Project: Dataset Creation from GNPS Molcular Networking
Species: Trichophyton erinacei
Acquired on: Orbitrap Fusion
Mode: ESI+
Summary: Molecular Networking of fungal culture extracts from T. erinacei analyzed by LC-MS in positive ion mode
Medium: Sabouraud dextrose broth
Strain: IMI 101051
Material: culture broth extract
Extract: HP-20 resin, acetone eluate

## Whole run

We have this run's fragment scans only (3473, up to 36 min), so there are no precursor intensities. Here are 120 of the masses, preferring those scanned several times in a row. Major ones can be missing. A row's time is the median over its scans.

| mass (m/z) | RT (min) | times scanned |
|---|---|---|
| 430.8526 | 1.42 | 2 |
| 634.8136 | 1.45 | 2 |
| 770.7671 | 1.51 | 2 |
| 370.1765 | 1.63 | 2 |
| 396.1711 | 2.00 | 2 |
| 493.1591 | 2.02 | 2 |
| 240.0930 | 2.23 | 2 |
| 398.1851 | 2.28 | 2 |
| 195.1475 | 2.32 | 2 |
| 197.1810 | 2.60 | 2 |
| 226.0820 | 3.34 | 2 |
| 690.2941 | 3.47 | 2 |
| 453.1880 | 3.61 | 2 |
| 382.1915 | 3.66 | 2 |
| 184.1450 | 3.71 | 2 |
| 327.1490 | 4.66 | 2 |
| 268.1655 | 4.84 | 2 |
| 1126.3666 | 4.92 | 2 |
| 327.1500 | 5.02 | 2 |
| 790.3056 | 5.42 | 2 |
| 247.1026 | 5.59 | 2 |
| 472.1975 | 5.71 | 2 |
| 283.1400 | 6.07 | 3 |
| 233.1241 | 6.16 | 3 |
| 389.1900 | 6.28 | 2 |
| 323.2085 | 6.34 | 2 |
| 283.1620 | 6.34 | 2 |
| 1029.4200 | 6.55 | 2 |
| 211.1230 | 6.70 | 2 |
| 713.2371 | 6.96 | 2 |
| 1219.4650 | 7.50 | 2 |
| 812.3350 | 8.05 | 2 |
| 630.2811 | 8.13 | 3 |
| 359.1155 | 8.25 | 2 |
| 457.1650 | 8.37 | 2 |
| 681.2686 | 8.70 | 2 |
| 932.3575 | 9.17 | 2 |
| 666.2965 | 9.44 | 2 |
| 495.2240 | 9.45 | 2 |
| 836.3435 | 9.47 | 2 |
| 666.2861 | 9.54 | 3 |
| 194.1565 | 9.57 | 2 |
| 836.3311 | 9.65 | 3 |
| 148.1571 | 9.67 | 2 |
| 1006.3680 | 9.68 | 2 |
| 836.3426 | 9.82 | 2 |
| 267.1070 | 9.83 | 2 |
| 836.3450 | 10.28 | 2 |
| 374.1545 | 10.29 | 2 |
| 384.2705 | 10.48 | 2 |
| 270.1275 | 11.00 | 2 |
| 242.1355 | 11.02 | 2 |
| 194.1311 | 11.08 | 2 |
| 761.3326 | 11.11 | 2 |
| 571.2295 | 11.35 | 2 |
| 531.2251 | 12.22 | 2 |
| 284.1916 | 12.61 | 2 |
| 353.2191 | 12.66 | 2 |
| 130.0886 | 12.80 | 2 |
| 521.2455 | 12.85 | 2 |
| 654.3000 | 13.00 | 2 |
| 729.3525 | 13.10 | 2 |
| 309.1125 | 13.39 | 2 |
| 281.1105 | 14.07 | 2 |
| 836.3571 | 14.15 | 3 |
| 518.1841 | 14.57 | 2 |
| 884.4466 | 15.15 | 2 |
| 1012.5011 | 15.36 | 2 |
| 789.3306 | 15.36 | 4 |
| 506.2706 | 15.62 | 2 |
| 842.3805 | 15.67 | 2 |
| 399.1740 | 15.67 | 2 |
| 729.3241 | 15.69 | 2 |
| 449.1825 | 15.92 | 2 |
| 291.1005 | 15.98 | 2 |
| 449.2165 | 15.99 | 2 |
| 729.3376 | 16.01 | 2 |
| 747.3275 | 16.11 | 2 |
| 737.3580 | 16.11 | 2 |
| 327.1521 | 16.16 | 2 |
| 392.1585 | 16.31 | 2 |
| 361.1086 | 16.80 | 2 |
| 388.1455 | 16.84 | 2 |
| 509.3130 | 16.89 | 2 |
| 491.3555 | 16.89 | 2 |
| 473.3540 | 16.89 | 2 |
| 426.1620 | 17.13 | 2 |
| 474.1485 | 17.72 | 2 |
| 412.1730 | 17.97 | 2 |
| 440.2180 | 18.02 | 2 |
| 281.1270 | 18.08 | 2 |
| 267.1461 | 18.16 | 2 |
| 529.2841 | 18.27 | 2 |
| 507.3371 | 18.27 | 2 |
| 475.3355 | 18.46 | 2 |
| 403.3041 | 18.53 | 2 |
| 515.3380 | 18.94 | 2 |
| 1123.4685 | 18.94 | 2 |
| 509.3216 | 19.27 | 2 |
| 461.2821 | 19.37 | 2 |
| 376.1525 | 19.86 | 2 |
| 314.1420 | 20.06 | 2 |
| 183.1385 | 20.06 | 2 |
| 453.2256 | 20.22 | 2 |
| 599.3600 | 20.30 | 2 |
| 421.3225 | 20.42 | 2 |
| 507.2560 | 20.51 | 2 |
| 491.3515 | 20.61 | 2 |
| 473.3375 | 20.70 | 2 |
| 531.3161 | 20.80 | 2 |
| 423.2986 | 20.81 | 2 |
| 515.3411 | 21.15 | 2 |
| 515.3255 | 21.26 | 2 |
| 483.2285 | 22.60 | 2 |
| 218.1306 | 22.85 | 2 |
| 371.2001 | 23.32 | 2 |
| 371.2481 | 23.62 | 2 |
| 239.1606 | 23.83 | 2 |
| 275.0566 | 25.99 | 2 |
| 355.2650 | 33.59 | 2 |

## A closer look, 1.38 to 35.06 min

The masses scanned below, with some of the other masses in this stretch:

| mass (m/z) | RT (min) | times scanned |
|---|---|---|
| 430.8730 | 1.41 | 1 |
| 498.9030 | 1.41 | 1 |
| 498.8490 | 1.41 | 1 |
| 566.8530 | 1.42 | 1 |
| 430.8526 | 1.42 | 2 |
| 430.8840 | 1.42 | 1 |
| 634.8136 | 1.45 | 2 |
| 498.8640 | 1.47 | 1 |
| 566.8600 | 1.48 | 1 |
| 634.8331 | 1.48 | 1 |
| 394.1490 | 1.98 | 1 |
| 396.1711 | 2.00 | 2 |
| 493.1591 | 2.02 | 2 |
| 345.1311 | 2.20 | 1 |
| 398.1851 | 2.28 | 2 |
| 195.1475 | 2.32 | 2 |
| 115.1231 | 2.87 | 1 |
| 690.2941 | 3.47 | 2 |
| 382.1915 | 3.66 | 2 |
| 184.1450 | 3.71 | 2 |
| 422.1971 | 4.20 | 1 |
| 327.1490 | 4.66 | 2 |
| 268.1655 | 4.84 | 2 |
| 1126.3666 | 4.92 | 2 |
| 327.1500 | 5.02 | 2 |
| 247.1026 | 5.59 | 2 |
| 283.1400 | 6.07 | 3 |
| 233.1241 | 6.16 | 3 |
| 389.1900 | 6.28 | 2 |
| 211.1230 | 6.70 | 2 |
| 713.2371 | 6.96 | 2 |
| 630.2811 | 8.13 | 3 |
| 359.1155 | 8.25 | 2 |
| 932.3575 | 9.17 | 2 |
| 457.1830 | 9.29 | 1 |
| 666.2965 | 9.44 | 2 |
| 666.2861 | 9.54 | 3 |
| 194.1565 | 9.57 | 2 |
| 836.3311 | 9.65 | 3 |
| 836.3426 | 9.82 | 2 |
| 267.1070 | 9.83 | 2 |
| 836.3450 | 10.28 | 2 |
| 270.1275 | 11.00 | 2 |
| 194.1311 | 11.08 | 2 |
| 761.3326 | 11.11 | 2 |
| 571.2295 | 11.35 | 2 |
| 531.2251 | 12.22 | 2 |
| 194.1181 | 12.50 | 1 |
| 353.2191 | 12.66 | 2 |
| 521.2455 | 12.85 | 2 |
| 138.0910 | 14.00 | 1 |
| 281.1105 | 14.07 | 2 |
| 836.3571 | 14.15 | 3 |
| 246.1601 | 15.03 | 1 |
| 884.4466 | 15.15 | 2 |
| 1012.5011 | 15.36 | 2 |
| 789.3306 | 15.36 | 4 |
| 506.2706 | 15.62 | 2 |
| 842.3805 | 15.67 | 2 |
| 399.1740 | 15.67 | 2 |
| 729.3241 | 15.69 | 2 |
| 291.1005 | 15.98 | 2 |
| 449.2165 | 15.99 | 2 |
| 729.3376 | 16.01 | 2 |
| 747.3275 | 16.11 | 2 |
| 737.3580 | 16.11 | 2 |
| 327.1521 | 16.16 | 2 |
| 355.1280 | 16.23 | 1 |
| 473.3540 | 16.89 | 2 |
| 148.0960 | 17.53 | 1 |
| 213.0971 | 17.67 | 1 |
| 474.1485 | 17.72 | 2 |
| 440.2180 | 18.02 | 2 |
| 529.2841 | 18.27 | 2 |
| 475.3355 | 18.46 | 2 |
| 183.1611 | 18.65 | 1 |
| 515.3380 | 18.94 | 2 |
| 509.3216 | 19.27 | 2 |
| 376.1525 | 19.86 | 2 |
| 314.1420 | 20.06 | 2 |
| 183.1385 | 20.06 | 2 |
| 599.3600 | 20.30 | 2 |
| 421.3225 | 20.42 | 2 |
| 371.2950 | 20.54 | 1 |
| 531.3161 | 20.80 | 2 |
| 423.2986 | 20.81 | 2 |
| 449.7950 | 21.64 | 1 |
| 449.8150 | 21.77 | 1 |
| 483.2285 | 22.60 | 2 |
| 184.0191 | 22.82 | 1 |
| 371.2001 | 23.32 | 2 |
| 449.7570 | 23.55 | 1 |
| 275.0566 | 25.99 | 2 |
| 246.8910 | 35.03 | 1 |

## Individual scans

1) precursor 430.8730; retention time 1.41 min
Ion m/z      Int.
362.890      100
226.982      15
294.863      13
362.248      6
Reads as inorganic or metal-containing ion. Confidence 0.65.

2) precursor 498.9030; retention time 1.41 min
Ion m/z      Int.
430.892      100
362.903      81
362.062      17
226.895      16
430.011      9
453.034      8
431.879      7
Reads as salt cluster ion. Confidence 0.65.

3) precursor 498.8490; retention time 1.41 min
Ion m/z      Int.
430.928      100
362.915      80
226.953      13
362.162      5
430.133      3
Reads as inorganic or metal-containing ion. Confidence 0.65.

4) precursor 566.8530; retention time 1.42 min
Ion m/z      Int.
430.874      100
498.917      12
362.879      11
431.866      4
Reads as inorganic or metal-containing ion. Confidence 0.65.

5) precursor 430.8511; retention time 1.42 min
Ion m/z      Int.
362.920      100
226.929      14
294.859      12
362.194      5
Reads as inorganic or metal-containing ion. Confidence 0.65.

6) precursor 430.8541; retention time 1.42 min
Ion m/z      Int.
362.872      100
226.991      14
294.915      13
Reads as inorganic or metal-containing ion. Confidence 0.65.

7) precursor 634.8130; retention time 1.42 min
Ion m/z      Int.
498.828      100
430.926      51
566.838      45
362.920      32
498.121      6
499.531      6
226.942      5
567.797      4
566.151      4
Reads as inorganic or metal-containing ion. Confidence 0.65.

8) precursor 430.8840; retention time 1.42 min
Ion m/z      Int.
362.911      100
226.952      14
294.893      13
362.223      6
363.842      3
Reads as inorganic or metal-containing ion. Confidence 0.65.

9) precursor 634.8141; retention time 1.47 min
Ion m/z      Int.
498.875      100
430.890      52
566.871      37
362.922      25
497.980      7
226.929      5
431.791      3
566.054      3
Reads as inorganic or metal-containing ion. Confidence 0.65.

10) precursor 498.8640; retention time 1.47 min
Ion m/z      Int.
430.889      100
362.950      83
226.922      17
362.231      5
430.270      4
Reads as inorganic or metal-containing ion. Confidence 0.65.

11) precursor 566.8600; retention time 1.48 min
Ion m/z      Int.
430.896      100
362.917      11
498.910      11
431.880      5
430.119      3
Reads as inorganic or metal-containing ion. Confidence 0.65.

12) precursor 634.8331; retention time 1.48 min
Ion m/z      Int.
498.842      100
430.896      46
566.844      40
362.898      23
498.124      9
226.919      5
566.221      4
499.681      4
Reads as inorganic or metal-containing ion. Confidence 0.65.

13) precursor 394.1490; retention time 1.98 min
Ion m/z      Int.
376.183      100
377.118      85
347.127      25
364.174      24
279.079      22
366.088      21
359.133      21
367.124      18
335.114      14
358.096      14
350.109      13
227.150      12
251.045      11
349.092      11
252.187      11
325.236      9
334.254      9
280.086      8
Mass differences fit C2H7N to 349.092. Best ion formula, uncertain: C19H24NO8+. Some main peaks are unassigned, so the spectrum may be mixed.

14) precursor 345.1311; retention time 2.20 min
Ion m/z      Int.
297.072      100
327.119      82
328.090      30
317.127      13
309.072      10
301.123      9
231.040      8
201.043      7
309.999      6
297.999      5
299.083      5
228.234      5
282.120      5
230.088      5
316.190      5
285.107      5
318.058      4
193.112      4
Mass differences fit H2O to 327.119. Best ion formula, uncertain: C17H22NaO6+. Confidence 0.57.

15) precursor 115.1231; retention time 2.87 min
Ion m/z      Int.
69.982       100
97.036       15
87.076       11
Best ion formula, uncertain: C6H15N2+. Some main peaks are unassigned, so the spectrum may be mixed.

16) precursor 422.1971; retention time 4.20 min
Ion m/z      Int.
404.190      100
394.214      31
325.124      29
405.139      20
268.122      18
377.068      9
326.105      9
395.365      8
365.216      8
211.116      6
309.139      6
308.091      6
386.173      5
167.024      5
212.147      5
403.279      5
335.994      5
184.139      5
Best ion formula, uncertain: C25H28NO5+.

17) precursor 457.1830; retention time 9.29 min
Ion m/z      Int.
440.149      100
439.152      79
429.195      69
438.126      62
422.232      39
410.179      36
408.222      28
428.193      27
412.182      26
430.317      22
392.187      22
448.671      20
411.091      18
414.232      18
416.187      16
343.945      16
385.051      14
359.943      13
Best ion formula, uncertain: C27H23F2N4O+. Some main peaks are unassigned, so the spectrum may be mixed.

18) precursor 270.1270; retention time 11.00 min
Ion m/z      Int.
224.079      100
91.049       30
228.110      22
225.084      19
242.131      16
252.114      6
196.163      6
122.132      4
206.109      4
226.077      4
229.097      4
Mass differences fit CO to 242.131. Best ion formula, uncertain: C14H21ClNO2+. Some main peaks are unassigned, so the spectrum may be mixed.

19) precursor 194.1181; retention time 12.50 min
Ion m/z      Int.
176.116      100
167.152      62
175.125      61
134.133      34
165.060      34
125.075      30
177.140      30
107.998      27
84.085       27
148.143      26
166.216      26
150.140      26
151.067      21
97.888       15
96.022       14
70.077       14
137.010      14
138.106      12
Best ion formula, uncertain: C11H16NO2+. Some main peaks are unassigned, so the spectrum may be mixed.

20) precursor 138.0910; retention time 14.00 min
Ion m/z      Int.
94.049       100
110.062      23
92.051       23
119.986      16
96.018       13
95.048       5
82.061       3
Best ion formula, uncertain: C8H12NO+. Some main peaks are unassigned, so the spectrum may be mixed.

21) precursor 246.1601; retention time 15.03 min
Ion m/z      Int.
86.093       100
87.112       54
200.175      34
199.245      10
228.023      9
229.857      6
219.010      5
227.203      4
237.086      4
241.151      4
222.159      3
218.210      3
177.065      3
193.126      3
Ion formula C14H20N3O+; adduct and structure open. Some main peaks are unassigned, so the spectrum may be mixed.

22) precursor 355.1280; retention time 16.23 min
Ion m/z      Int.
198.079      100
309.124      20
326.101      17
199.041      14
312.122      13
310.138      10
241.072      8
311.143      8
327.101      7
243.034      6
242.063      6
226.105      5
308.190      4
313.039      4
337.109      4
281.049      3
Mass differences fit HNCO to 312.122, CH2O2 to 309.124. Best ion formula, uncertain: C19H19N2O5+. Confidence 0.81.
Ranked candidates for C19H18N2O5 [M+H]+:
O=C(Cc1c[nH]c2ccccc12)NC(Cc1ccc(O)c(O)c1)C(=O)O (in silico), p=0.11
other, p=0.89

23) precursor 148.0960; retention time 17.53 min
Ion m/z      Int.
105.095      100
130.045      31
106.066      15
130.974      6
Best ion formula, uncertain: C6H14NO3+. Some main peaks are unassigned, so the spectrum may be mixed.

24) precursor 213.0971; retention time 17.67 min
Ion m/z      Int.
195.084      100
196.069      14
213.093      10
Mass differences fit NH3 to 196.069. Best ion formula, uncertain: C8H13N4O3+.

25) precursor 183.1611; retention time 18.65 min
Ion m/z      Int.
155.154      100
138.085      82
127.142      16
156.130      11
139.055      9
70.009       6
Best ion formula, uncertain: C9H19N4+. Some main peaks are unassigned, so the spectrum may be mixed.

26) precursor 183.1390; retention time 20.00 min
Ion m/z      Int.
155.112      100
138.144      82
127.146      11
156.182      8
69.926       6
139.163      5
Best ion formula, uncertain: C11H19O2+. Some main peaks are unassigned, so the spectrum may be mixed.

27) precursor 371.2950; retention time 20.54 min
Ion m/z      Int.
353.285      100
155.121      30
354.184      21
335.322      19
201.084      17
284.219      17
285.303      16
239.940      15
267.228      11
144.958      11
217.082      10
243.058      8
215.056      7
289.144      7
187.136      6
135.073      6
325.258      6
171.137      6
Mass differences fit H2O to 353.285. Best ion formula, uncertain: C25H39O2+. Some main peaks are unassigned, so the spectrum may be mixed.

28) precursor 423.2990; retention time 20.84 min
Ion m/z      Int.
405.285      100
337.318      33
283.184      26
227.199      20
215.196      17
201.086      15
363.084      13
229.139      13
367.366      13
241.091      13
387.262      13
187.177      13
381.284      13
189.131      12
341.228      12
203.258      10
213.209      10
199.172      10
Best ion formula, uncertain: C27H39N2O2+. Some main peaks are unassigned, so the spectrum may be mixed.

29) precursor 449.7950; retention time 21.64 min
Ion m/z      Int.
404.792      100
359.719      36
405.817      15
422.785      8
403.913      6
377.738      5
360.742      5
Reads as inorganic or metal-containing ion. Confidence 0.65.

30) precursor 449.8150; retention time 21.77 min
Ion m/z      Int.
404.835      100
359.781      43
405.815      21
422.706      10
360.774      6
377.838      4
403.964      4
Reads as inorganic or metal-containing ion. Confidence 0.65.

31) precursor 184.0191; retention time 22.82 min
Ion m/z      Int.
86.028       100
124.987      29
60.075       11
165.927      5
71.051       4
Best ion formula, uncertain: C4H11NO3PS+. Confidence 0.62.

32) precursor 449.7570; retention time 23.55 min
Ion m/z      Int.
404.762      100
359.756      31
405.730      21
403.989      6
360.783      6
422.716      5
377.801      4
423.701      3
Reads as inorganic or metal-containing ion. Confidence 0.65.

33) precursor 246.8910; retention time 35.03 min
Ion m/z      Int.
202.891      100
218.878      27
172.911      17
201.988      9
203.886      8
Reads as inorganic or metal-containing ion. Confidence 0.65.

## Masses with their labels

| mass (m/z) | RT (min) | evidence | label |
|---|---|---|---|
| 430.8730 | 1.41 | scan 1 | probably an inorganic or metal-containing ion |
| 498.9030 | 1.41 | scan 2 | probably a salt cluster ion |
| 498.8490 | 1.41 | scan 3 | probably an inorganic or metal-containing ion |
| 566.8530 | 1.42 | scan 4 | probably an inorganic or metal-containing ion |
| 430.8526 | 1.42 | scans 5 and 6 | probably an inorganic or metal-containing ion |
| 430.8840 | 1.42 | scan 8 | probably an inorganic or metal-containing ion |
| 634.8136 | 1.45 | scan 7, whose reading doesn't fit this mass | not assigned |
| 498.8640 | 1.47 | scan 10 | probably an inorganic or metal-containing ion |
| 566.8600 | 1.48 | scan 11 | probably an inorganic or metal-containing ion |
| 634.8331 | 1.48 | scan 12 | probably an inorganic or metal-containing ion |
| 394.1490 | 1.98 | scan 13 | tentatively C19H24NO8+ (the spectrum may be mixed) |
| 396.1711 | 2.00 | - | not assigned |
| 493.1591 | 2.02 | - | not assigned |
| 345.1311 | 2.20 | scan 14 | tentatively C17H22NaO6+ |
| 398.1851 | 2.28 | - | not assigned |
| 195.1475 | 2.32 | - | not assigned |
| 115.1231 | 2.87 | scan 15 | tentatively C6H15N2+ (the spectrum may be mixed) |
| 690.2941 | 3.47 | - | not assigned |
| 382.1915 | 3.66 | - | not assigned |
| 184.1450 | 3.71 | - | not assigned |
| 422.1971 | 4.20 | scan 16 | tentatively C25H28NO5+ |
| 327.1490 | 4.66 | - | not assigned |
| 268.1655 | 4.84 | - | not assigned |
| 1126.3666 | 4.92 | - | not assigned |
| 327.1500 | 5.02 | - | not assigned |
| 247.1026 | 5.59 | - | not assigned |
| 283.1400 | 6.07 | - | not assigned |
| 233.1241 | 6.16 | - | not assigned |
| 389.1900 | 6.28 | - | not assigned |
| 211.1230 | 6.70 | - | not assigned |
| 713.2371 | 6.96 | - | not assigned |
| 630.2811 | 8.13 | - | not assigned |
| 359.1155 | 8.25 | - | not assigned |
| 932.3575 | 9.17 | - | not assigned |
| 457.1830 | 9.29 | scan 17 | tentatively C27H23F2N4O+ (the spectrum may be mixed) |
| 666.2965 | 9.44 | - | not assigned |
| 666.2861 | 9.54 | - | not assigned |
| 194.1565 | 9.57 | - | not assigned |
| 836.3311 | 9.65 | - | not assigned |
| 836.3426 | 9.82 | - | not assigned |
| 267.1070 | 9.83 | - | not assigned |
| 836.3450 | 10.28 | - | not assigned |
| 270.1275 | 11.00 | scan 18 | tentatively C14H21ClNO2+ (the spectrum may be mixed) |
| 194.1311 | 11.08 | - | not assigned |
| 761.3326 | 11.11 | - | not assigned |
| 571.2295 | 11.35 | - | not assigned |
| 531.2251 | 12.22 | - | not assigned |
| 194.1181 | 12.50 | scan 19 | tentatively C11H16NO2+ (the spectrum may be mixed) |
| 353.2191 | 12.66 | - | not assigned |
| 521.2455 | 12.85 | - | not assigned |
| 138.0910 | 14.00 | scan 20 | tentatively C8H12NO+ (the spectrum may be mixed) |
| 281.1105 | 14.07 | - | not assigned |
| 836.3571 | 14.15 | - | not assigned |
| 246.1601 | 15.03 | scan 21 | probably C14H20N3O+ (the spectrum may be mixed) |
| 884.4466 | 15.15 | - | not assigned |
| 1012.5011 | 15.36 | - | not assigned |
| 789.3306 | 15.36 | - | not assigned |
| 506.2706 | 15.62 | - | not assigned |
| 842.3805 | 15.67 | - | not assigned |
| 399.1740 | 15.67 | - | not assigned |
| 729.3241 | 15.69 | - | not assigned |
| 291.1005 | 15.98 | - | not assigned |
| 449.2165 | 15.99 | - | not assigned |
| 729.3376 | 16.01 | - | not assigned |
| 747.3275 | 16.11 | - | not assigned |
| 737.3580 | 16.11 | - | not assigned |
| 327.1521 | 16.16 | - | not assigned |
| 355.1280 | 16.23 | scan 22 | tentatively C19H19N2O5+ |
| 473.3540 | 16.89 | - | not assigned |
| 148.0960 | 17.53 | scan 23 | tentatively C6H14NO3+ (the spectrum may be mixed) |
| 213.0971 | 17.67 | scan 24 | tentatively C8H13N4O3+ |
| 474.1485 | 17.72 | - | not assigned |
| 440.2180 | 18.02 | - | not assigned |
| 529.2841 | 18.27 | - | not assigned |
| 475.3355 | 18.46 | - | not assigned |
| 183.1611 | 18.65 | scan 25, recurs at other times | tentatively C9H19N4+ (the spectrum may be mixed) (perhaps background, or a peak's tail) |
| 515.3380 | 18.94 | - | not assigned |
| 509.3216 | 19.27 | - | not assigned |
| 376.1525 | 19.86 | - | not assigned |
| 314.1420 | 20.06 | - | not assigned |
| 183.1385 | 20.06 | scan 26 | tentatively C11H19O2+ (the spectrum may be mixed) |
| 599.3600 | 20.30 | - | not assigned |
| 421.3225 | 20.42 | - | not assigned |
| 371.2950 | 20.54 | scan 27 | tentatively C25H39O2+ (the spectrum may be mixed) |
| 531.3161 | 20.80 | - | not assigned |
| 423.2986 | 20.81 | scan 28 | tentatively C27H39N2O2+ (the spectrum may be mixed) |
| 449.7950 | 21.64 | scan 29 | probably an inorganic or metal-containing ion |
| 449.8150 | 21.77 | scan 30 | probably an inorganic or metal-containing ion |
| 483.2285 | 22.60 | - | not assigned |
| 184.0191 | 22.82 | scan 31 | tentatively C4H11NO3PS+ |
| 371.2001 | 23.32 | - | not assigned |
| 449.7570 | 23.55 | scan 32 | probably an inorganic or metal-containing ion |
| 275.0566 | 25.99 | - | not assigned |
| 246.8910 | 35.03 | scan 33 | probably an inorganic or metal-containing ion |